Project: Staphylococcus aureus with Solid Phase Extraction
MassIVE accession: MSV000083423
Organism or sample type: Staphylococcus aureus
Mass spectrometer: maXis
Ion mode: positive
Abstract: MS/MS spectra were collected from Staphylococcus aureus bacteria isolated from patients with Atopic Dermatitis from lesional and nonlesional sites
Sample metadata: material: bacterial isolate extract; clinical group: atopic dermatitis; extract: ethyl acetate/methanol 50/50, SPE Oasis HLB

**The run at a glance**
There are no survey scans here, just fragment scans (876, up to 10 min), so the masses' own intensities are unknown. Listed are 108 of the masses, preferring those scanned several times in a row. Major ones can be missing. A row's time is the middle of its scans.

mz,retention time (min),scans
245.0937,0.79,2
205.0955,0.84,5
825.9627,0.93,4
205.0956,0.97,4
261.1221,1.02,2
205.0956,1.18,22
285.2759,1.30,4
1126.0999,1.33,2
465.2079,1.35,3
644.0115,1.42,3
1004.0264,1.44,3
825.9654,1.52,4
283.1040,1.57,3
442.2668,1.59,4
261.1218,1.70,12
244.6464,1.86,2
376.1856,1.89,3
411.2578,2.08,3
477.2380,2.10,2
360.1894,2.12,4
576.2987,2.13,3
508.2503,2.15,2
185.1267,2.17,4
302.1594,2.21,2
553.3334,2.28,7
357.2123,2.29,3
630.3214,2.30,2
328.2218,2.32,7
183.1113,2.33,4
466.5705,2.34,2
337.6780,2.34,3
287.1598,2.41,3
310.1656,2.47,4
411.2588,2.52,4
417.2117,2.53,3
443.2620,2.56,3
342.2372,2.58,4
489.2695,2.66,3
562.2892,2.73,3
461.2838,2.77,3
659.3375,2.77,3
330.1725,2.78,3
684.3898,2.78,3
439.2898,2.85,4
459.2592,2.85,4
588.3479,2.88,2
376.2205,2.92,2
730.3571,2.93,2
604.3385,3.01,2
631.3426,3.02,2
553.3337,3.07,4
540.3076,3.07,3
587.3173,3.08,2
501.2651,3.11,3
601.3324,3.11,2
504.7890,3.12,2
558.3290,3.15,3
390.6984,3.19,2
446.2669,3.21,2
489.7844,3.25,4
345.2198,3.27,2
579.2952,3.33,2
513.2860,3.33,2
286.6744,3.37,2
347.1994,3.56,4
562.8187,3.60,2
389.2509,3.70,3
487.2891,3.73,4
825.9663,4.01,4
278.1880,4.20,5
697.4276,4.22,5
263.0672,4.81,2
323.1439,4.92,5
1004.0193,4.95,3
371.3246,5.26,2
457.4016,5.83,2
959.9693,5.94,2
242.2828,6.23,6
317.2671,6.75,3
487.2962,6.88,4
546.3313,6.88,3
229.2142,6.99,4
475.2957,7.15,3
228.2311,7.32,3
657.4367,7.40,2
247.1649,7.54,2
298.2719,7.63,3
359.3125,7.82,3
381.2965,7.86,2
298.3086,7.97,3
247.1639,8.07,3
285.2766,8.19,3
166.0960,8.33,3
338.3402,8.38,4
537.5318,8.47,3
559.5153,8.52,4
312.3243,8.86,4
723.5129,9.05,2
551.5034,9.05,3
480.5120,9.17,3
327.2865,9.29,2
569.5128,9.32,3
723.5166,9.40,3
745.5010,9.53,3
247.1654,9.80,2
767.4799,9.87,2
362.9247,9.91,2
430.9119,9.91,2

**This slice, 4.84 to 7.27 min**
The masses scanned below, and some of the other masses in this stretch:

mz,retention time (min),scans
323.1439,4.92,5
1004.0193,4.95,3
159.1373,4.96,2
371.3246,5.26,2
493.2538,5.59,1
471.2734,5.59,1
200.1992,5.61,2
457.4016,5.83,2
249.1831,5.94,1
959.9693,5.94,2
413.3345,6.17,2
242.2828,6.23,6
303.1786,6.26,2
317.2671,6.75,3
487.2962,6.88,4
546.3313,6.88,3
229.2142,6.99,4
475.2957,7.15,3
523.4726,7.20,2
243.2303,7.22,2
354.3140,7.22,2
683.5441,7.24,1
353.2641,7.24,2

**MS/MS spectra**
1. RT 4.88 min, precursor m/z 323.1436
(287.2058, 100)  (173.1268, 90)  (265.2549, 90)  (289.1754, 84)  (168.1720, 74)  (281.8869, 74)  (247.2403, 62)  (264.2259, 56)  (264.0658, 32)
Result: Best ion formula, uncertain: C15H24NaO6+. A better scan would help confirm this. Some main peaks are unassigned, so the spectrum may be mixed.

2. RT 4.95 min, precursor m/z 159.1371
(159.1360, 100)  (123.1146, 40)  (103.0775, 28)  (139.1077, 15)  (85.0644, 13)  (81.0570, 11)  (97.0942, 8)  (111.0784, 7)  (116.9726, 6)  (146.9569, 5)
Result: Ion C9H19O2+, likely [M+H]+ of C9H18O2; structure open.

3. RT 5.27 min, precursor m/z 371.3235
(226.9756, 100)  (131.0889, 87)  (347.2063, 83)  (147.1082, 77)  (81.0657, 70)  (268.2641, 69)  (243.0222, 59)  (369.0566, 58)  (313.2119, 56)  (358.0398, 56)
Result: Best ion formula, uncertain: C21H43N2O3+. A better scan would help confirm this.

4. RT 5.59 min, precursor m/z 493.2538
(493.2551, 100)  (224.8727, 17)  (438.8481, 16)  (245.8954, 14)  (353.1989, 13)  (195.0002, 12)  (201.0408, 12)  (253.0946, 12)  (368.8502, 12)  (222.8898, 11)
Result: Best ion formula, uncertain: C21H43NaO9P+. A better scan would help confirm this.

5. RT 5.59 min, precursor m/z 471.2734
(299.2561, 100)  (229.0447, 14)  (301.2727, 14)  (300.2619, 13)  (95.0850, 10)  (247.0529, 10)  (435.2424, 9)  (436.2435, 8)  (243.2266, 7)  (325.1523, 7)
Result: Likely the lipid LPG 15:0 (C21H43O9P, [M+H]+).
Peak assignments:
- 95.0850 C7H11+
- 229.0447 C6H14O7P+
- 299.2561 C18H35O3+
- 301.2727 C18H37O3+

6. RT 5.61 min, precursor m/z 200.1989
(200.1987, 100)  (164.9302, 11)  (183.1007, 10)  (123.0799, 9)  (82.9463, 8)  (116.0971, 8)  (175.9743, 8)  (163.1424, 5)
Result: Best ion formula, uncertain: C12H26NO+. A better scan would help confirm this.

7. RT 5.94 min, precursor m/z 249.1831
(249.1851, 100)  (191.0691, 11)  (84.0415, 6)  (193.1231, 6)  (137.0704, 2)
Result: Best ion formula, uncertain: C16H25O2+. A better scan would help confirm this.

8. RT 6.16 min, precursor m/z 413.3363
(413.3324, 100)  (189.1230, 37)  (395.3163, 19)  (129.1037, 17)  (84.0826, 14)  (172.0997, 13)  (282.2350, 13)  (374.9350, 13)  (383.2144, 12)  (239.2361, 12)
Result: Best ion formula, uncertain: C23H45N2O4+.

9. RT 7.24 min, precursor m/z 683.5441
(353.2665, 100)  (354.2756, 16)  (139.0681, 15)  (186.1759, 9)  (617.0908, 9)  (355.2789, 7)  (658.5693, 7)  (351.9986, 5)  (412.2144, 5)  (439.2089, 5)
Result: Best ion formula, uncertain: C38H76NaO8+. A better scan would help confirm this.

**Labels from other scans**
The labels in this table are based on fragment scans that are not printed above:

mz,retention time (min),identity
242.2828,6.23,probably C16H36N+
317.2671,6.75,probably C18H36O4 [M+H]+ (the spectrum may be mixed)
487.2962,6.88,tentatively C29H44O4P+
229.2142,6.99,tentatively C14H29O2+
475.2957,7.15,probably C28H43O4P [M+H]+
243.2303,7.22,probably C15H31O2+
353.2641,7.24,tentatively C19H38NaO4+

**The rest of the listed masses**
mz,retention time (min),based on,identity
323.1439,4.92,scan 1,tentatively C15H24NaO6+ (the spectrum may be mixed)
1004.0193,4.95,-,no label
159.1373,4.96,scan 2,probably C9H18O2 [M+H]+
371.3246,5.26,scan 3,tentatively C21H43N2O3+
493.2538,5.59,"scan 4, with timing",probably [M+Na]+ of the molecule that gives 471.2734 (likely LPG 15:0)
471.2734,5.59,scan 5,"likely LPG 15:0, C21H43O9P [M+H]+"
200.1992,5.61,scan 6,tentatively C12H26NO+
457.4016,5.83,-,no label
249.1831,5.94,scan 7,tentatively C16H25O2+
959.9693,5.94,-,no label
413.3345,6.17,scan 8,tentatively C23H45N2O4+
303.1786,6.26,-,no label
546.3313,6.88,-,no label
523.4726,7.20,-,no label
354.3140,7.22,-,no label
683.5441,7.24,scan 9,tentatively C38H76NaO8+

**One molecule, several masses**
- At 5.59 min, 2 masses probably come from one molecule, likely LPG 15:0 (C21H43O9P): 471.2734 [M+H]+ and 493.2538 [M+Na]+.